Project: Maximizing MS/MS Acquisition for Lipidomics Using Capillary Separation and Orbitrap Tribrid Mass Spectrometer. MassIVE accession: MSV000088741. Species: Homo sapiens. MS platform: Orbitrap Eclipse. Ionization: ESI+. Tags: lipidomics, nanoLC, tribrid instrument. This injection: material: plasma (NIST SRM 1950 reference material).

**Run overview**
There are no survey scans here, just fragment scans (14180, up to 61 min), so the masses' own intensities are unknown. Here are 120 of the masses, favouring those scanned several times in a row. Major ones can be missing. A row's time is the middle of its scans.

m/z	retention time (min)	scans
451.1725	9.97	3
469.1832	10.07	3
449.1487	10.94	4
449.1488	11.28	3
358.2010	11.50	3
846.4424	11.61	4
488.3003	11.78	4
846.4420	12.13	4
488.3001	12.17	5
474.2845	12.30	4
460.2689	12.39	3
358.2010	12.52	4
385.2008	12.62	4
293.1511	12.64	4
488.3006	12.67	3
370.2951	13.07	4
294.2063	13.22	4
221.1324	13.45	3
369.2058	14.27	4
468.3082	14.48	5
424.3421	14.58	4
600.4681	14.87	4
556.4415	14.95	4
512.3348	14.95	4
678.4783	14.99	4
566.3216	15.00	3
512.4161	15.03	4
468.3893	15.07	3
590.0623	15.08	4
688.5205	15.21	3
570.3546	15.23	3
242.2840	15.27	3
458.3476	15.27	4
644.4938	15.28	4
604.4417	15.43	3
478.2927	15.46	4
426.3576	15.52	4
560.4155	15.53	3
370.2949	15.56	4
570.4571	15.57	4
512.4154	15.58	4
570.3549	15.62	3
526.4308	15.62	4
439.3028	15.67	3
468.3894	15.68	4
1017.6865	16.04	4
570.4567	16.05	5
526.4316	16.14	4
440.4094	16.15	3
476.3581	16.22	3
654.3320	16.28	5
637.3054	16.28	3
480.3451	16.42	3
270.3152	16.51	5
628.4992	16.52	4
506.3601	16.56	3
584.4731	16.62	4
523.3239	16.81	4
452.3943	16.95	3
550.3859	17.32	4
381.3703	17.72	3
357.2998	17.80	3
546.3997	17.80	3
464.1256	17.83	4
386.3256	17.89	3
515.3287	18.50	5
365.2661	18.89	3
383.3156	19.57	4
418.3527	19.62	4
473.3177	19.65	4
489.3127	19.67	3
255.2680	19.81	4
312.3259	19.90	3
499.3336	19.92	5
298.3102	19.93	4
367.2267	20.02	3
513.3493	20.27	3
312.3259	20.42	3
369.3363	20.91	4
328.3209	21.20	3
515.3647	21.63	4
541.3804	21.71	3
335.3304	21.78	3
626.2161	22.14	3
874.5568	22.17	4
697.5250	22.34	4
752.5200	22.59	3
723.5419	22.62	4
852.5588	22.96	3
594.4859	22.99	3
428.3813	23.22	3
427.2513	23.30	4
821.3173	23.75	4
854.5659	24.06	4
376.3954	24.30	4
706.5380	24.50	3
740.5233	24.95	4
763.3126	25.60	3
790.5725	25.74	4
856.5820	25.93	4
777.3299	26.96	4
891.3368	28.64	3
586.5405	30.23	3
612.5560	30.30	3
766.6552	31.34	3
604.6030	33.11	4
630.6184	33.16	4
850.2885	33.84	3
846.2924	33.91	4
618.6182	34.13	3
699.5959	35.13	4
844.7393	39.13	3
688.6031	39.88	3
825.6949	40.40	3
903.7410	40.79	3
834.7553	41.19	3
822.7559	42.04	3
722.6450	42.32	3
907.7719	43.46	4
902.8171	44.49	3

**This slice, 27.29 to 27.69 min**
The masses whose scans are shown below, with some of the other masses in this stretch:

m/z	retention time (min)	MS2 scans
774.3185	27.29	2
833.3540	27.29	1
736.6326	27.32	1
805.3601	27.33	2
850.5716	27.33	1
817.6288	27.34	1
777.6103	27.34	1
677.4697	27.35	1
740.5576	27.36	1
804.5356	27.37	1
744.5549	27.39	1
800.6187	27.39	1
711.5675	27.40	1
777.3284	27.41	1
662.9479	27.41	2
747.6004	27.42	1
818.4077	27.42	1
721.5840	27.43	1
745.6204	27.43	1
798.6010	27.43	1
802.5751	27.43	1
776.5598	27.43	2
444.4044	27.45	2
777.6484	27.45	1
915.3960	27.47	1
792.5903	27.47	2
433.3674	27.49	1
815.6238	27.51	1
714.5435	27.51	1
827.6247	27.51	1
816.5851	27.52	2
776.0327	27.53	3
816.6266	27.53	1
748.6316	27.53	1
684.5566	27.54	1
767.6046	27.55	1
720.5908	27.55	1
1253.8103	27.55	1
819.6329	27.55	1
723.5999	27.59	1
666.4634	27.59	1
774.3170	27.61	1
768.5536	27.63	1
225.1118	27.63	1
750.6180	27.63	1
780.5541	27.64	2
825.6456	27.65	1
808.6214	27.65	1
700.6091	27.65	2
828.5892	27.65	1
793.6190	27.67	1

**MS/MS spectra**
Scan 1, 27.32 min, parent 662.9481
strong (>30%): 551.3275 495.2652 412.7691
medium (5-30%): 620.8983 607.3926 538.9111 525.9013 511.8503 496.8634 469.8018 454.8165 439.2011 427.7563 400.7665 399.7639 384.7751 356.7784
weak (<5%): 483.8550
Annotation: Reads as inorganic or metal-containing ion.

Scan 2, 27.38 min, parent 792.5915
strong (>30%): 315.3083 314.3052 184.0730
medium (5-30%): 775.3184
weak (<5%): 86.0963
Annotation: Ion formula probably C46H83NO7P+. A better scan would help confirm this. Much of the strong signal is not assigned to this ion.

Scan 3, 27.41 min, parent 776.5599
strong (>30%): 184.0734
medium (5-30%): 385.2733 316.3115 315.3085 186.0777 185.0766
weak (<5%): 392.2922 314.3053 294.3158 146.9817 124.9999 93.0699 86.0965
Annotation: Ion formula probably C45H79NO7P+. A better scan would help confirm this.
Peaks:
- m/z 86.0965 C5H12N+
- m/z 184.0734 C5H15NO4P+
- m/z 385.2733 C25H37O3+

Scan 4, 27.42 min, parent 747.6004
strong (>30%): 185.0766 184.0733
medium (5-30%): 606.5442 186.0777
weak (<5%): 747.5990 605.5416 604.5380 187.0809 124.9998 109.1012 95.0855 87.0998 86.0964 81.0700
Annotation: Formula candidates: C41H84N2O7P+ 0.72. The first would be C41H83N2O7P as [M+H]+. Assuming C41H84N2O7P+: assigned ions: 606.5442 C38H72NO4+, 184.0733 C5H15NO4P+, 86.0964 C5H12N+.

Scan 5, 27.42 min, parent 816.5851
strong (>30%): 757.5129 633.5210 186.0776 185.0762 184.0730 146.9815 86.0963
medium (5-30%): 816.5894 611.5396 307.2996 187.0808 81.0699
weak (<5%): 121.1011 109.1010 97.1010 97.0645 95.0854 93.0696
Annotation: Ion formula probably C46H84NNaO7P+. Class: Glycerophospholipids.
Peaks:
- m/z 81.0699 C6H9+
- m/z 86.0963 C5H12N+
- m/z 95.0854 C7H11+
- m/z 121.1011 C9H13+
- m/z 146.9815 C2H5NaO4P+
- m/z 307.2996 C21H39O+
- m/z 611.5396 C41H71O3+
- m/z 757.5129 C43H75NaO7P+
- m/z 816.5894 C46H84NNaO7P+ (precursor)

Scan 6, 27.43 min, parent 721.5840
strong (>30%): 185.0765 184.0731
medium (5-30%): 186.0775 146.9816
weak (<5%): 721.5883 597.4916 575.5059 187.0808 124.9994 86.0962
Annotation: Likely formula C39H81N2O7P ([M+H]+, ion C39H82N2O7P+).
Peaks:
- m/z 86.0962 C5H12N+
- m/z 184.0731 C5H15NO4P+
- m/z 721.5883 C39H82N2O7P+ (precursor)

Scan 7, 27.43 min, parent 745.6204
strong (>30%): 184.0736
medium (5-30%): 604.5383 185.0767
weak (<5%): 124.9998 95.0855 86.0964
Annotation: Fragments are those of a sphingomyelin. Mass fits SM 37:1;O2, C42H85N2O6P, as [M+H]+.
Peaks:
- m/z 184.0736 C5H15NO4P+

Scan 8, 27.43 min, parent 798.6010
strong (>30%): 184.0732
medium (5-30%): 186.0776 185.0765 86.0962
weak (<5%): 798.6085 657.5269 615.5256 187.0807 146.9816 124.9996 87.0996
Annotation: Ion formula probably C45H85NO8P+.
Peaks:
- m/z 86.0962 C5H12N+
- m/z 184.0732 C5H15NO4P+

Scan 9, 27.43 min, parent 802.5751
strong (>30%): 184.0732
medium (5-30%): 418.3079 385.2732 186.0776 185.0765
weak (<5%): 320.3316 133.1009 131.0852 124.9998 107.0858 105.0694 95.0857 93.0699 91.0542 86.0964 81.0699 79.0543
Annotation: Ion formula probably C47H81NO7P+.
Peaks:
- m/z 86.0964 C5H12N+
- m/z 184.0732 C5H15NO4P+
- m/z 385.2732 C25H37O3+

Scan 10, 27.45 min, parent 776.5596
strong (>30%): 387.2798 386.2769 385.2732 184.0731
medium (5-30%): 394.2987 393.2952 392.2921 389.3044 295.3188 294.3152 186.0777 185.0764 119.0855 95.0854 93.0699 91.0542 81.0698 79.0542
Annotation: The ion is C45H79NO7P+. Class: Glycerophospholipids.
Peaks:
- m/z 79.0542 C6H7+
- m/z 81.0698 C6H9+
- m/z 91.0542 C7H7+
- m/z 93.0699 C7H9+
- m/z 95.0854 C7H11+
- m/z 119.0855 C9H11+
- m/z 184.0731 C5H15NO4P+
- m/z 294.3152 C20H40N+
- m/z 385.2732 C25H37O3+
- m/z 389.3044 C25H41O3+
- m/z 392.2921 C20H43NO4P+

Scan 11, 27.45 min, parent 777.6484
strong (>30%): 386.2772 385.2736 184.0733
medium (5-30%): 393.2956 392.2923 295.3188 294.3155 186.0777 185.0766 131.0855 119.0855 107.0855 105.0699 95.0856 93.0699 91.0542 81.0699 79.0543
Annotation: A weak lead: PC O-35:1, C43H86NO7P, [M+NH4]+. A better scan would help confirm this.
Peaks:
- m/z 79.0543 C6H7+
- m/z 81.0699 C6H9+
- m/z 91.0542 C7H7+
- m/z 93.0699 C7H9+
- m/z 95.0856 C7H11+
- m/z 105.0699 C8H9+
- m/z 107.0855 C8H11+
- m/z 119.0855 C9H11+
- m/z 131.0855 C10H11+
- m/z 184.0733 C5H15NO4P+
- m/z 294.3155 C20H40N+
- m/z 385.2736 C25H37O3+

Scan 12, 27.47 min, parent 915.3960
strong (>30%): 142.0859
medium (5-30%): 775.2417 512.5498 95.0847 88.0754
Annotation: Low-mass fragments fit 142.0859 C7H12NO2+, 95.0847 C7H11+, 88.0754 C4H10NO+.

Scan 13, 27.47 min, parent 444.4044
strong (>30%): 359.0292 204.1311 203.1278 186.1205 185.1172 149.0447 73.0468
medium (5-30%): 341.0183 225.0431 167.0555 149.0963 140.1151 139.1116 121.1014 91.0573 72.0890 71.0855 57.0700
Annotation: Likely formula C26H50O4 ([M+NH4]+, ion C26H54NO4+). Much of the strong signal is not assigned to this ion.

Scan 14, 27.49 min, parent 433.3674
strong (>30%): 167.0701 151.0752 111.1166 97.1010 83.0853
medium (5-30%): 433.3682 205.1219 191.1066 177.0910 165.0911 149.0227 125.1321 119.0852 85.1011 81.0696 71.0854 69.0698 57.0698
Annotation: The ion is C28H49O3+. Class: Prenol lipids.
Candidates for C28H48O3 [M+H]+, with the chance of each:
- Cc1c(C)c2c(c(O)c1O)CCC(C)(CCCC(C)CCCC(C)CCCC(C)C)O2: 24%
- CC1=C(C)C2(O)OC(C)(CCCC(C)CCCC(C)CCCC(C)C)CCC2=CC1=O: 12%
- Cc1cc(O)c(CO)c2c1OC(C)(CCCC(C)CCCC(C)CCCC(C)C)CC2: 9%
- beta-Tocopheryl quinone, CC1=CC(=O)C(C)=C(CCC(C)(O)CCCC(C)CCCC(C)CCCC(C)C)C1=O: 4%
- COc1cc2c(c(C)c1O)OC(C)(CCCC(C)CCCC(C)CCCC(C)C)CC2: 3%
- something else: 48%
Peaks:
- m/z 57.0698 C4H9+
- m/z 69.0698 C5H9+
- m/z 71.0854 C5H11+
- m/z 81.0696 C6H9+
- m/z 83.0853 C6H11+
- m/z 85.1011 C6H13+
- m/z 97.1010 C7H13+
- m/z 111.1166 C8H15+
- m/z 119.0852 C9H11+
- m/z 125.1321 C9H17+
- m/z 151.0752 C9H11O2+
- m/z 165.0911 C10H13O2+
- m/z 167.0701 C9H11O3+
- m/z 177.0910 C11H13O2+
- m/z 191.1066 C12H15O2+
- m/z 205.1219 C13H17O2+
- m/z 433.3682 C28H49O3+ (precursor)

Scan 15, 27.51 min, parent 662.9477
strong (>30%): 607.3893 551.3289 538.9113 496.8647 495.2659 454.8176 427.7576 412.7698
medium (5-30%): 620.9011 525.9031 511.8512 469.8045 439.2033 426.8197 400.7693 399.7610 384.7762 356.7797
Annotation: Reads as inorganic or metal-containing ion.

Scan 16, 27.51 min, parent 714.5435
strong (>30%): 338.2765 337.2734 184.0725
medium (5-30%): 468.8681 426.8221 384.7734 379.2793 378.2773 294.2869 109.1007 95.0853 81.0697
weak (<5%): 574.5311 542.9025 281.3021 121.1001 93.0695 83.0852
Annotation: The ion is C40H77NO7P+. Class: Glycerophospholipids.
Peaks:
- m/z 81.0697 C6H9+
- m/z 83.0852 C6H11+
- m/z 93.0695 C7H9+
- m/z 95.0853 C7H11+
- m/z 109.1007 C8H13+
- m/z 121.1001 C9H13+
- m/z 184.0725 C5H15NO4P+
- m/z 337.2734 C21H37O3+
- m/z 378.2773 C26H36NO+
- m/z 574.5311 C34H73NO3P+

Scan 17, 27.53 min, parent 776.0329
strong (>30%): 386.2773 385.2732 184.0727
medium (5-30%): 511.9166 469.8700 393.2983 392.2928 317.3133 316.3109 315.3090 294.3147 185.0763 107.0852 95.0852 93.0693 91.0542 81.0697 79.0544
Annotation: Low-mass fragments fit 107.0852 C8H11+, 95.0852 C7H11+, 93.0693 C7H9+, 91.0542 C7H7+, 81.0697 C6H9+, 79.0544 C6H7+.

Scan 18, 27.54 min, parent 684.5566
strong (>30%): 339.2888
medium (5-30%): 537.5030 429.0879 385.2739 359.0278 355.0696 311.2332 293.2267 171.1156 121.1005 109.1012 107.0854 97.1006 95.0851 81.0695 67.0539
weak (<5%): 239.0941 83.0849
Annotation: Likely formula C43H70O5 ([M+NH4]+, ion C43H74NO5+). Class: Glycerolipids.
Peaks:
- m/z 67.0539 C5H7+
- m/z 81.0695 C6H9+
- m/z 83.0849 C6H11+
- m/z 95.0851 C7H11+
- m/z 97.1006 C7H13+
- m/z 107.0854 C8H11+
- m/z 109.1012 C8H13+
- m/z 121.1005 C9H13+
- m/z 171.1156 C13H15+
- m/z 293.2267 C22H29+
- m/z 339.2888 C21H39O3+
- m/z 385.2739 C25H37O3+
- m/z 537.5030 C38H65O+

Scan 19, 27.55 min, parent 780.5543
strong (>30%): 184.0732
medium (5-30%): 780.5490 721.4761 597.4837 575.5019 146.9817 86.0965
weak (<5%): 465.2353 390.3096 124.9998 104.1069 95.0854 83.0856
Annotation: Probably PC 36:5, C44H78NO8P, as [M+H]+.
Peaks:
- m/z 86.0965 C5H12N+
- m/z 184.0732 C5H15NO4P+
- m/z 575.5019 C37H67O4+
- m/z 721.4761 C41H70O8P+
- m/z 780.5490 C44H79NO8P+ (precursor)

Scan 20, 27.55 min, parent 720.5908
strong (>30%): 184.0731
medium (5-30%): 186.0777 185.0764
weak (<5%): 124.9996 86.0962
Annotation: Lipid: PC O-32:0 (C40H82NO7P, [M+H]+).
Peaks:
- m/z 184.0731 C5H15NO4P+

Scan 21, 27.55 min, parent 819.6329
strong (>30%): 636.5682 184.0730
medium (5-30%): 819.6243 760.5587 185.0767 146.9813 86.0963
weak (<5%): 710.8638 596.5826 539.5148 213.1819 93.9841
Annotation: Losses from the precursor: C3H9N to 760.5587. Low-mass fragments fit 86.0963 C5H12N+.

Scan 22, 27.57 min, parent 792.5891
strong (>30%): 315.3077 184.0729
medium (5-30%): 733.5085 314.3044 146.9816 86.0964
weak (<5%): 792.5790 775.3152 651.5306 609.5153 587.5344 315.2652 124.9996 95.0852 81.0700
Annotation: Ion formula probably C46H83NO7P+. A better scan would help confirm this.
Peaks:
- m/z 86.0964 C5H12N+
- m/z 184.0729 C5H15NO4P+
- m/z 314.3044 C19H40NO2+
- m/z 792.5790 C46H83NO7P+ (precursor)

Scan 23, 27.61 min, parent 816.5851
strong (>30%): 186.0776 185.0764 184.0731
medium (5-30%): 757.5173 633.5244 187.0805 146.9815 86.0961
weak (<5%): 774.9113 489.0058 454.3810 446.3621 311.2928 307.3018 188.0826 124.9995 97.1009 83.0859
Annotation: Ion formula probably C46H84NNaO7P+.
Peaks:
- m/z 86.0961 C5H12N+
- m/z 146.9815 C2H5NaO4P+
- m/z 633.5244 C43H69O3+

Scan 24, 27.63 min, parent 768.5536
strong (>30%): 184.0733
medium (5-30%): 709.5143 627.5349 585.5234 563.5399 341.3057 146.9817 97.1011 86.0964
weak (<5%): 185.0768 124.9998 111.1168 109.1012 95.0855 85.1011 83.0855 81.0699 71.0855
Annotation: The ion is C43H79NO8P+. Class: Glycerophospholipids.
Peaks:
- m/z 83.0855 C6H11+
- m/z 86.0964 C5H12N+
- m/z 97.1011 C7H13+
- m/z 184.0733 C5H15NO4P+
- m/z 563.5399 C37H71O3+
- m/z 585.5234 C39H69O3+
- m/z 627.5349 C41H71O4+
- m/z 709.5143 C41H74O7P+

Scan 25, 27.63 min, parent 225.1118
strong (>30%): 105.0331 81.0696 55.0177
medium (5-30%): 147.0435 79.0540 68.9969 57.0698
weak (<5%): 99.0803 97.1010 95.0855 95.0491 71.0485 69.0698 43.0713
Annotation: The ion is C12H17O4+.
Peaks:
- m/z 55.0177 C3H3O+
- m/z 57.0698 C4H9+
- m/z 68.9969 C3HO2+
- m/z 69.0698 C5H9+
- m/z 79.0540 C6H7+
- m/z 81.0696 C6H9+
- m/z 95.0855 C7H11+
- m/z 105.0331 C7H5O+
- m/z 147.0435 C9H7O2+

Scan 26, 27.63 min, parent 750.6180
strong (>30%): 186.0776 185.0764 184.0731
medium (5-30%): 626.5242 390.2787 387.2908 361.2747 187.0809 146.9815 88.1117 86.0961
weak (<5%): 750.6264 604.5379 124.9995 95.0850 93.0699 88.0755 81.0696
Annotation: Low-mass fragments fit 88.1117 C5H14N+, 86.0961 C5H12N+.

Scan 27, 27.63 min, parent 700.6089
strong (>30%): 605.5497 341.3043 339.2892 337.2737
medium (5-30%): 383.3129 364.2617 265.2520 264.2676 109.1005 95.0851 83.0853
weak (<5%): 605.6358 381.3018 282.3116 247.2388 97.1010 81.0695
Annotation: The ion is C41H82NO7+.
Peaks:
- m/z 83.0853 C6H11+
- m/z 95.0851 C7H11+
- m/z 109.1005 C8H13+
- m/z 264.2676 C18H34N+
- m/z 265.2520 C18H33O+
- m/z 337.2737 C21H37O3+
- m/z 339.2892 C21H39O3+
- m/z 341.3043 C21H41O3+
- m/z 605.5497 C39H73O4+

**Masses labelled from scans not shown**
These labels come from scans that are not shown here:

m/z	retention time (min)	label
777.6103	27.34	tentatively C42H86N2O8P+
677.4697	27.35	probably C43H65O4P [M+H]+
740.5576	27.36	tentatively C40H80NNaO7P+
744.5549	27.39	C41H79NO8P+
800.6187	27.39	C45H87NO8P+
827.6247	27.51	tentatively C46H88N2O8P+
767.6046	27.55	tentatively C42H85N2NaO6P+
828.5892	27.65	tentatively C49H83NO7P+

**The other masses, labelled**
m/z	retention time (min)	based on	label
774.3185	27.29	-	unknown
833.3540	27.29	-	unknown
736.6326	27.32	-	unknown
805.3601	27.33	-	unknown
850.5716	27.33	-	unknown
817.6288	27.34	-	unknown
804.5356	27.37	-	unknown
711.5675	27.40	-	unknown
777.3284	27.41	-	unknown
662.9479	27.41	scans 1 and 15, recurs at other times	probably an inorganic or metal-containing ion (perhaps background, or a peak's tail)
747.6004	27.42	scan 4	unknown
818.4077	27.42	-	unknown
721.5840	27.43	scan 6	probably C39H81N2O7P [M+H]+
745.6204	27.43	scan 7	SM 37:1;O2, C42H85N2O6P [M+H]+
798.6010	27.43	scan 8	tentatively C45H85NO8P+
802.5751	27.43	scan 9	tentatively C47H81NO7P+
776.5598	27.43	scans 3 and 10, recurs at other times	tentatively C45H79NO7P+ (perhaps background, or a peak's tail)
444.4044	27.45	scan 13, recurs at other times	probably C26H50O4 [M+NH4]+ (the spectrum may be mixed) (perhaps background, or a peak's tail)
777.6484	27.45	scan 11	tentatively PC O-35:1, C43H86NO7P [M+NH4]+
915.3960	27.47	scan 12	unknown
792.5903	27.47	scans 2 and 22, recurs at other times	tentatively C46H83NO7P+ (the spectrum may be mixed) (perhaps background, or a peak's tail)
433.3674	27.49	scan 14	C28H49O3+
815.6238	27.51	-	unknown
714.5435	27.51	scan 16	C40H77NO7P+
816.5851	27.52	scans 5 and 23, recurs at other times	tentatively C46H84NNaO7P+ (perhaps background, or a peak's tail)
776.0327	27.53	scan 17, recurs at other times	unknown (perhaps background, or a peak's tail)
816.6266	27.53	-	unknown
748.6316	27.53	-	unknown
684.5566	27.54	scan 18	probably C43H70O5 [M+NH4]+
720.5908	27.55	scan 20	PC O-32:0, C40H82NO7P [M+H]+
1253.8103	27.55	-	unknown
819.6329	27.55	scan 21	unknown
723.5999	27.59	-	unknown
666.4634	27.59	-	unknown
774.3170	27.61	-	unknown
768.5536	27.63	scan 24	C43H79NO8P+
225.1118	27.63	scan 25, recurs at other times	C12H17O4+ (perhaps background, or a peak's tail)
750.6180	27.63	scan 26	unknown
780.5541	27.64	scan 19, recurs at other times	likely PC 36:5, C44H78NO8P [M+H]+ (perhaps background, or a peak's tail)
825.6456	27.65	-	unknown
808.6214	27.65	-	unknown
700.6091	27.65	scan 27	C41H82NO7+
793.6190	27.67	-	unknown